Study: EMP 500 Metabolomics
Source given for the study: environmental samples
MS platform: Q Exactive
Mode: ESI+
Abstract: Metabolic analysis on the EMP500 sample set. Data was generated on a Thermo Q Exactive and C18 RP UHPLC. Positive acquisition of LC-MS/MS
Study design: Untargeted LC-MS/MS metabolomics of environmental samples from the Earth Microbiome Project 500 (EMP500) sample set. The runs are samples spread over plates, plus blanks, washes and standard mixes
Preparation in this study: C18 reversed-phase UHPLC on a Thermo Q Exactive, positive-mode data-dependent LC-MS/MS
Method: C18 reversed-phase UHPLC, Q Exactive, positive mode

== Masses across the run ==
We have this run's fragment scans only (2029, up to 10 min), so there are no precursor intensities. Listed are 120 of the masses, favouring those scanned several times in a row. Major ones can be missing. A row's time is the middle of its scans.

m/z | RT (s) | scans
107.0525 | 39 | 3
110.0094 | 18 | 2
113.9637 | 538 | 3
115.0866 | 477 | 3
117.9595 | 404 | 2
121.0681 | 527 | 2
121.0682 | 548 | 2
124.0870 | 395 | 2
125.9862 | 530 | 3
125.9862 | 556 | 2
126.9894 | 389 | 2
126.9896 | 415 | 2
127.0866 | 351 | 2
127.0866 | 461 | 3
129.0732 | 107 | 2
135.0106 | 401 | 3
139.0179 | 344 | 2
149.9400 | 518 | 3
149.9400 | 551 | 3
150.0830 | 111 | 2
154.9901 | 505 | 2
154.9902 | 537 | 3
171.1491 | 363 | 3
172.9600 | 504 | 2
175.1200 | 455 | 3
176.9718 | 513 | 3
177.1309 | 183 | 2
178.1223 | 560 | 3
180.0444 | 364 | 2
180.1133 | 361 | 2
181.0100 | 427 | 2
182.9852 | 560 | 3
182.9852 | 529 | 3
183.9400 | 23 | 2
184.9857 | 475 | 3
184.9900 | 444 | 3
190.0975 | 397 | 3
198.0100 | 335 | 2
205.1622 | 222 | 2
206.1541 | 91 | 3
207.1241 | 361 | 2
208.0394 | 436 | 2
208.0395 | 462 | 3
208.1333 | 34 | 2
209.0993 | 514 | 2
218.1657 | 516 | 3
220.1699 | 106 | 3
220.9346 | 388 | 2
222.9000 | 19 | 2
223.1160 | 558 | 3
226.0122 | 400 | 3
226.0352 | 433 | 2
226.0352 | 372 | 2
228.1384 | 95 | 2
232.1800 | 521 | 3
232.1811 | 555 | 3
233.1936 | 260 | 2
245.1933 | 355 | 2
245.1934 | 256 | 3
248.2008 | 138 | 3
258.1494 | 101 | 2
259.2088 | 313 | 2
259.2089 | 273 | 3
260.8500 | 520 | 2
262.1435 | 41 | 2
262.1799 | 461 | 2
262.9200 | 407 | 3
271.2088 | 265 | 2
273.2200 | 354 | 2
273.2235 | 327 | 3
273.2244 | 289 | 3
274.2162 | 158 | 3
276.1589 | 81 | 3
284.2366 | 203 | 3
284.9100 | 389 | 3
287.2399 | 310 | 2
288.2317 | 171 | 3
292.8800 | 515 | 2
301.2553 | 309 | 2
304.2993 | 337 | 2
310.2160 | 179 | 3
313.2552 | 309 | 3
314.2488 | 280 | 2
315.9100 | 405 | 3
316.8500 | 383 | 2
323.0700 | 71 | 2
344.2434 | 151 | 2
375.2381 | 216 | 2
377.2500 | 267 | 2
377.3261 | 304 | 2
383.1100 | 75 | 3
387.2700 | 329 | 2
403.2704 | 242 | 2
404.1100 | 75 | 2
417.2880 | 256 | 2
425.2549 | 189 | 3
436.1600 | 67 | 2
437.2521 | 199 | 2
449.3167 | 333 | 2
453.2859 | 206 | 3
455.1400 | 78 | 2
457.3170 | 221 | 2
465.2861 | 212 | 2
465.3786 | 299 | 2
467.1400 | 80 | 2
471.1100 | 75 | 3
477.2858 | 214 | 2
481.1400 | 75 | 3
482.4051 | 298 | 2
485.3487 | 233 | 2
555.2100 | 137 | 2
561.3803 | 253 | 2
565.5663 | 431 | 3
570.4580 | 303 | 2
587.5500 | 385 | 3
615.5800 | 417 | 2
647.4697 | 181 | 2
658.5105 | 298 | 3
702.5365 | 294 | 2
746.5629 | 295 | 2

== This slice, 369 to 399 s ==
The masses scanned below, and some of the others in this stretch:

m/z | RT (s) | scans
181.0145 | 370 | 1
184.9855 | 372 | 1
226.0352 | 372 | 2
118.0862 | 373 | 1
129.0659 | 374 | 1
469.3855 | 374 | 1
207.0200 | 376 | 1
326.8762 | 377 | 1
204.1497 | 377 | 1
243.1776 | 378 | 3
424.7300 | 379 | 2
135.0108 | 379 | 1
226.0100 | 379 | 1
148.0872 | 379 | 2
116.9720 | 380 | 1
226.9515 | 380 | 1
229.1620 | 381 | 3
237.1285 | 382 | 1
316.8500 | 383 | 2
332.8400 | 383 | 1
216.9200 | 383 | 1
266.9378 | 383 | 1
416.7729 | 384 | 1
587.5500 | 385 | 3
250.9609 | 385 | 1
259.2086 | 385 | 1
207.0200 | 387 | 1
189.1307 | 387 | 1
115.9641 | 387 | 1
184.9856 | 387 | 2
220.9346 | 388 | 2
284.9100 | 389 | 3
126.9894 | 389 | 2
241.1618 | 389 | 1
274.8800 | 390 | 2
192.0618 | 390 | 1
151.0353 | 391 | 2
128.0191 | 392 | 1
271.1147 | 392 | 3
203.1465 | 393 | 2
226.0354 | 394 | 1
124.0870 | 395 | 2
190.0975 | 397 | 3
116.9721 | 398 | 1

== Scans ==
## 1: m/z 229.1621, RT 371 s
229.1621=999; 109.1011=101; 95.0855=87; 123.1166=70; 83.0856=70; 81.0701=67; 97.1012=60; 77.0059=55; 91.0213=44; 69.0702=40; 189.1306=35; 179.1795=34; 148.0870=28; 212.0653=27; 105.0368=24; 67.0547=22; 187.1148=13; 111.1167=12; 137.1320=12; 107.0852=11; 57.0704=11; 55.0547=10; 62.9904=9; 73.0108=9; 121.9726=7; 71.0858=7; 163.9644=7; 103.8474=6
C13H25OS+; most likely C13H24OS as [M+H]+. No structure assigned.
Assigned peaks: 55.0547: C4H7+; 57.0704: C4H9+; 62.9904: CH3OS+; 67.0547: C5H7+; 69.0702: C5H9+; 71.0858: C5H11+; 73.0108: C3H5S+; 77.0059: C2H5OS+; 81.0701: C6H9+; 83.0856: C6H11+; 91.0213: C3H7OS+; 95.0855: C7H11+; 97.1012: C7H13+; 105.0368: C4H9OS+; 107.0852: C8H11+; 109.1011: C8H13+; 111.1167: C8H15+; 123.1166: C9H15+; 137.1320: C10H17+ (C3H8OS lost); 179.1795: C13H23+ (H2OS lost); 187.1148: C10H19OS+ (C3H6 lost); 189.1306: C10H21OS+ (C3H4 lost); 229.1621: C13H25OS+ (precursor)

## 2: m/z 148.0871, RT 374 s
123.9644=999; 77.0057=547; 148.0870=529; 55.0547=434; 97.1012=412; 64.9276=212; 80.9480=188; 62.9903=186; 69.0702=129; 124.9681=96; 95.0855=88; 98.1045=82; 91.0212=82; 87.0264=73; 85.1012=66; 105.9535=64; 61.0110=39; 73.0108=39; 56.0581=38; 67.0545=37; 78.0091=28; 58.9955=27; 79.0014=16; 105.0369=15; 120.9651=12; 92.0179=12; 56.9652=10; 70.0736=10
Tentative composition C8H10N3+. A better scan would help confirm this. Some main peaks are unassigned, so the spectrum may be mixed.

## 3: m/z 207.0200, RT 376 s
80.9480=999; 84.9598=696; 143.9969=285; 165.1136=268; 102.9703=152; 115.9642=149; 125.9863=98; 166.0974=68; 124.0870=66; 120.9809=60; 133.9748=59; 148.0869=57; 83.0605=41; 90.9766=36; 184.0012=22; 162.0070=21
Likely calcium adduct ion: CaC8H9NO3+.

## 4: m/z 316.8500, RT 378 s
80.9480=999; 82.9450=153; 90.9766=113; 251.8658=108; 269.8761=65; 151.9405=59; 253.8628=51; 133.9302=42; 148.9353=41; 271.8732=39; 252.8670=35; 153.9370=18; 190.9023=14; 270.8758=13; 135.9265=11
Reads as inorganic or metal-containing ion.

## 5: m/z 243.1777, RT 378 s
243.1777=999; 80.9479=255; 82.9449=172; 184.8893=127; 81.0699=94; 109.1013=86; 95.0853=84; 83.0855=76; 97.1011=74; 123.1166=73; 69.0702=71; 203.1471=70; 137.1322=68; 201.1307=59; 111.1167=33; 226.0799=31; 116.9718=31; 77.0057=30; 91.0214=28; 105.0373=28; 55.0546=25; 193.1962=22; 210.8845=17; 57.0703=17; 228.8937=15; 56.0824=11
Precursor loses C3H6 to 201.1307. By mass alone: 137.1322 C10H17+, 123.1166 C9H15+, 111.1167 C8H15+, 109.1013 C8H13+, 97.1011 C7H13+, 95.0853 C7H11+, 83.0855 C6H11+, 81.0699 C6H9+, 69.0702 C5H9+, 57.0703 C4H9+, 55.0546 C4H7+.

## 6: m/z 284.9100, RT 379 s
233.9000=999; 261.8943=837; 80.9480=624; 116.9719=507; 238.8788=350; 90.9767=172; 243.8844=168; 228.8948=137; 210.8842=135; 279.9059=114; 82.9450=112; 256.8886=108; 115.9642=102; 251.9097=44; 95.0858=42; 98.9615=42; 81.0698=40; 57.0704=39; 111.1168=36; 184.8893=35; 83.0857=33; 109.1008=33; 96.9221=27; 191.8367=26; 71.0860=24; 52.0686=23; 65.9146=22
Reads as inorganic or metal-containing ion.

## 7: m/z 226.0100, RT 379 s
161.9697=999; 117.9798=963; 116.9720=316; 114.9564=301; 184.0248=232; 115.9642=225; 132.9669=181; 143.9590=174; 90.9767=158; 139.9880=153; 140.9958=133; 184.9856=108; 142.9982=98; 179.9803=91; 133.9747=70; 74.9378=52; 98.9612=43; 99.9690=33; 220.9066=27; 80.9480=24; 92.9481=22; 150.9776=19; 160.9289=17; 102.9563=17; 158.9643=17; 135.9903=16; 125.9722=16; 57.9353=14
Reads as inorganic or metal-containing ion.

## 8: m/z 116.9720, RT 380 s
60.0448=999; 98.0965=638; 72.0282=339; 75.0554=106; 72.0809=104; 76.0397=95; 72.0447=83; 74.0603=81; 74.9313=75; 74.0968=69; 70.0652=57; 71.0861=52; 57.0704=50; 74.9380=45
Unknown.

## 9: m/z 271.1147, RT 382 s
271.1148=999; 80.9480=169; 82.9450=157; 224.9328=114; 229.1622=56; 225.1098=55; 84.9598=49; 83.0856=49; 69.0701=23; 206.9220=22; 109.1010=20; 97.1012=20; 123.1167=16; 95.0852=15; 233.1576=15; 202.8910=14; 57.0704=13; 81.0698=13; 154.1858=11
Reads as inorganic or metal-containing ion. A better scan would help confirm this.

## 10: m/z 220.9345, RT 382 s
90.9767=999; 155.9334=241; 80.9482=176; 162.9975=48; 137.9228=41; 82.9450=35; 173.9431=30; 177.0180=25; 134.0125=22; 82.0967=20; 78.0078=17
Reads as inorganic or metal-containing ion.

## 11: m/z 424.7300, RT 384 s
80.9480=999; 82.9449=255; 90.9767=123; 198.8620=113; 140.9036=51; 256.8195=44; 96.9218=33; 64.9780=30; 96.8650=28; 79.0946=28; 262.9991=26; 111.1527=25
Reads as inorganic or metal-containing ion.

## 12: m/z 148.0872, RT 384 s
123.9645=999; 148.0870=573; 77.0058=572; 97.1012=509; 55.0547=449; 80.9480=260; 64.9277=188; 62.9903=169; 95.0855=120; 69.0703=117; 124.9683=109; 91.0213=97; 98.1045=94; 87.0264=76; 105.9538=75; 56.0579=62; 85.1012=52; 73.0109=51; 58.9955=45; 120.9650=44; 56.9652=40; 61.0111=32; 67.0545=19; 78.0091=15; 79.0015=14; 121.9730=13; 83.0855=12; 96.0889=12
Tentative composition C8H10N3+. A better scan would help confirm this. Some main peaks are unassigned, so the spectrum may be mixed.

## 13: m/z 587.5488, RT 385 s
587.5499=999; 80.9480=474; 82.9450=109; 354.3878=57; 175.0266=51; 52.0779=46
Reads as inorganic or metal-containing ion.

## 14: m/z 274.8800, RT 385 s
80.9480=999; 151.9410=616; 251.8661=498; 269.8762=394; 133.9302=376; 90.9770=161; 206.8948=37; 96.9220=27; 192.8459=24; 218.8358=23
Reads as inorganic or metal-containing ion.

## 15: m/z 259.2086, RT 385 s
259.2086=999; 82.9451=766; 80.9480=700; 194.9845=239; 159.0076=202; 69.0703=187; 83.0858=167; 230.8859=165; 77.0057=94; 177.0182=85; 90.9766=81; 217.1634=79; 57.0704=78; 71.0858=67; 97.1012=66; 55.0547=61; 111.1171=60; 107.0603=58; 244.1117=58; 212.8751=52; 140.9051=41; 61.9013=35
By mass alone: 111.1171 C8H15+, 97.1012 C7H13+, 83.0858 C6H11+, 71.0858 C5H11+, 69.0703 C5H9+, 57.0704 C4H9+, 55.0547 C4H7+.

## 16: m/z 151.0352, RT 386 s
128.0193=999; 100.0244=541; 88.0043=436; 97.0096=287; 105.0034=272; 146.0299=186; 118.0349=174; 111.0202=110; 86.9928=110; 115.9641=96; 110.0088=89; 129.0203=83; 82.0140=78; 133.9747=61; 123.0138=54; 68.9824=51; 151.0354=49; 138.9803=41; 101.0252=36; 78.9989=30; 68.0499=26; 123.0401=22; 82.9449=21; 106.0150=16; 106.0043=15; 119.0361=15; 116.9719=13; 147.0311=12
Likely magnesium adduct ion: MgC5H7N2O2+. A better scan would help confirm this.

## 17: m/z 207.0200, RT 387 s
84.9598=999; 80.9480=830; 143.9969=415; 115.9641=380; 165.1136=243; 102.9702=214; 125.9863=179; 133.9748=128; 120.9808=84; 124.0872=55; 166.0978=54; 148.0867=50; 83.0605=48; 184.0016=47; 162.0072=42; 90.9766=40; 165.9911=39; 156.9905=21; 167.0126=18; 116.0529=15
Likely calcium adduct ion: CaC8H9NO3+.

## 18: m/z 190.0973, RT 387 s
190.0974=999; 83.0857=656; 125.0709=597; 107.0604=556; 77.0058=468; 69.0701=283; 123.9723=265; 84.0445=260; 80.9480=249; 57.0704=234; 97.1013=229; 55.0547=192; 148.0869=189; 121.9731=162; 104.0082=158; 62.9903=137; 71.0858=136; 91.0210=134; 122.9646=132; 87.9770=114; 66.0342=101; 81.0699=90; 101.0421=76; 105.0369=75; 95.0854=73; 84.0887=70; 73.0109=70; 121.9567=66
Tentative composition C10H12N3O+. A better scan would help confirm this.

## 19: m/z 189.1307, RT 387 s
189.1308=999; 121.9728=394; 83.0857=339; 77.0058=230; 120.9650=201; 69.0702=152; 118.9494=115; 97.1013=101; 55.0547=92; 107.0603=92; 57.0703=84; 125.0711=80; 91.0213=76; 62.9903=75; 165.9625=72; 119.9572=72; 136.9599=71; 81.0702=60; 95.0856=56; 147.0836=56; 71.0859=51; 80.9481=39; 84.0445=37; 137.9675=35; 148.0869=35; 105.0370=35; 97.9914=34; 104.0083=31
C10H21OS+; most likely C10H20OS as [M+H]+. No structure assigned.
Structure candidates for C10H20OS [M+H]+, most likely first: 1-hydroxysulfanyldec-1-ene, CCCCCCCCC=CSO (19%); something else (81%)
Assigned peaks: 55.0547: C4H7+; 57.0703: C4H9+; 62.9903: CH3OS+; 69.0702: C5H9+; 71.0859: C5H11+; 77.0058: C2H5OS+; 81.0702: C6H9+; 83.0857: C6H11+; 91.0213: C3H7OS+ (C7H14 lost); 95.0856: C7H11+; 97.1013: C7H13+ (C3H8OS lost); 105.0370: C4H9OS+ (C6H12 lost); 147.0836: C7H15OS+ (C3H6 lost); 189.1308: C10H21OS+ (precursor)

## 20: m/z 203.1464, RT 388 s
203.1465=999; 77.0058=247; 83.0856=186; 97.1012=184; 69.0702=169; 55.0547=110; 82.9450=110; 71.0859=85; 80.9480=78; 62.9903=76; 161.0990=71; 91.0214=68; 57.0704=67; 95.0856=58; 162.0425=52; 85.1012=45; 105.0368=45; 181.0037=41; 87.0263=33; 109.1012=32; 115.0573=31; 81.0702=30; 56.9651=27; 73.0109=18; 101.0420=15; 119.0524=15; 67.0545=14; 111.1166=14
C11H23OS+; most likely C11H22OS as [M+H]+. No structure assigned.
Assigned peaks: 55.0547: C4H7+; 57.0704: C4H9+; 62.9903: CH3OS+; 67.0545: C5H7+; 69.0702: C5H9+; 71.0859: C5H11+; 73.0109: C3H5S+; 77.0058: C2H5OS+; 81.0702: C6H9+; 83.0856: C6H11+; 85.1012: C6H13+; 87.0263: C4H7S+; 91.0214: C3H7OS+; 95.0856: C7H11+; 97.1012: C7H13+; 101.0420: C5H9S+; 105.0368: C4H9OS+ (C7H14 lost); 109.1012: C8H13+; 111.1166: C8H15+ (C3H8OS lost); 115.0573: C6H11S+ (C5H12O lost); 119.0524: C5H11OS+ (C6H12 lost); 161.0990: C8H17OS+ (C3H6 lost); 203.1465: C11H23OS+ (precursor)

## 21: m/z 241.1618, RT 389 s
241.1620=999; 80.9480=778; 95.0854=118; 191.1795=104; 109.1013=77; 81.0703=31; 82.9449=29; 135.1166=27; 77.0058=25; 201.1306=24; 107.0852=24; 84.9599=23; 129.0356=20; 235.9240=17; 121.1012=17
By mass alone: 109.1013 C8H13+, 95.0854 C7H11+.

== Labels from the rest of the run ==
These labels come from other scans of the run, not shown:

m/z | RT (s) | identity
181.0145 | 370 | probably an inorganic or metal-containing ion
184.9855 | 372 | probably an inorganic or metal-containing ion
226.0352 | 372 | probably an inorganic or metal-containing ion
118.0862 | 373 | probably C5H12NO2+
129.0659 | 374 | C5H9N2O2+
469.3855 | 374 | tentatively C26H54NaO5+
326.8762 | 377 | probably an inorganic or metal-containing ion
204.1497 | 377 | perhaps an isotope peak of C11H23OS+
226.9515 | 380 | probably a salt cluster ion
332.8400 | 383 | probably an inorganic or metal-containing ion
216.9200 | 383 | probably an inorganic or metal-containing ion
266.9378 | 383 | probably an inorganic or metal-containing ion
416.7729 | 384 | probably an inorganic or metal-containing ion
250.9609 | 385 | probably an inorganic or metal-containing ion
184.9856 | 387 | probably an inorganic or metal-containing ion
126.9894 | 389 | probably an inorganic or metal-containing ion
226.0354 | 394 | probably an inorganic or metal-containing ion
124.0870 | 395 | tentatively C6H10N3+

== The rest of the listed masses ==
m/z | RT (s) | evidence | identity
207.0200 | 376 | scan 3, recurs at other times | probably a calcium adduct ion (perhaps background, or a peak's tail)
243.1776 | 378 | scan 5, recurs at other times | unassigned (perhaps background, or a peak's tail)
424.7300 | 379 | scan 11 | probably an inorganic or metal-containing ion
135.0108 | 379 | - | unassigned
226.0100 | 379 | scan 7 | probably an inorganic or metal-containing ion
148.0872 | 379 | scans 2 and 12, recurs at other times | tentatively C8H10N3+ (the spectrum may be mixed) (perhaps background, or a peak's tail)
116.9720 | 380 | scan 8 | unassigned
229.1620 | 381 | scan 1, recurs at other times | probably C13H24OS [M+H]+ (perhaps background, or a peak's tail)
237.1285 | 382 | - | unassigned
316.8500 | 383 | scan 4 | probably an inorganic or metal-containing ion
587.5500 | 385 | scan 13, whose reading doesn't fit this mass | unassigned
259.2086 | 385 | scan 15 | unassigned
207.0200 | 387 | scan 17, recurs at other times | probably a calcium adduct ion (perhaps background, or a peak's tail)
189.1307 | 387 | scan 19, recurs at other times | probably C10H20OS [M+H]+ (perhaps background, or a peak's tail)
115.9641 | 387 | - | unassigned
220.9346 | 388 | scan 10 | probably an inorganic or metal-containing ion
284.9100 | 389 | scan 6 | probably an inorganic or metal-containing ion
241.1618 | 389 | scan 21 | unassigned
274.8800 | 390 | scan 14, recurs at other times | probably an inorganic or metal-containing ion (perhaps background, or a peak's tail)
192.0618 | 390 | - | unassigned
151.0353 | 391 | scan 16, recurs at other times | probably a magnesium adduct ion (perhaps background, or a peak's tail)
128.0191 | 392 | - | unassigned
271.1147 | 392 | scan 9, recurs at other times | probably an inorganic or metal-containing ion (perhaps background, or a peak's tail)
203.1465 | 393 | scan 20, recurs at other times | probably C11H22OS [M+H]+ (perhaps background, or a peak's tail)
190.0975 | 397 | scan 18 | tentatively C10H12N3O+
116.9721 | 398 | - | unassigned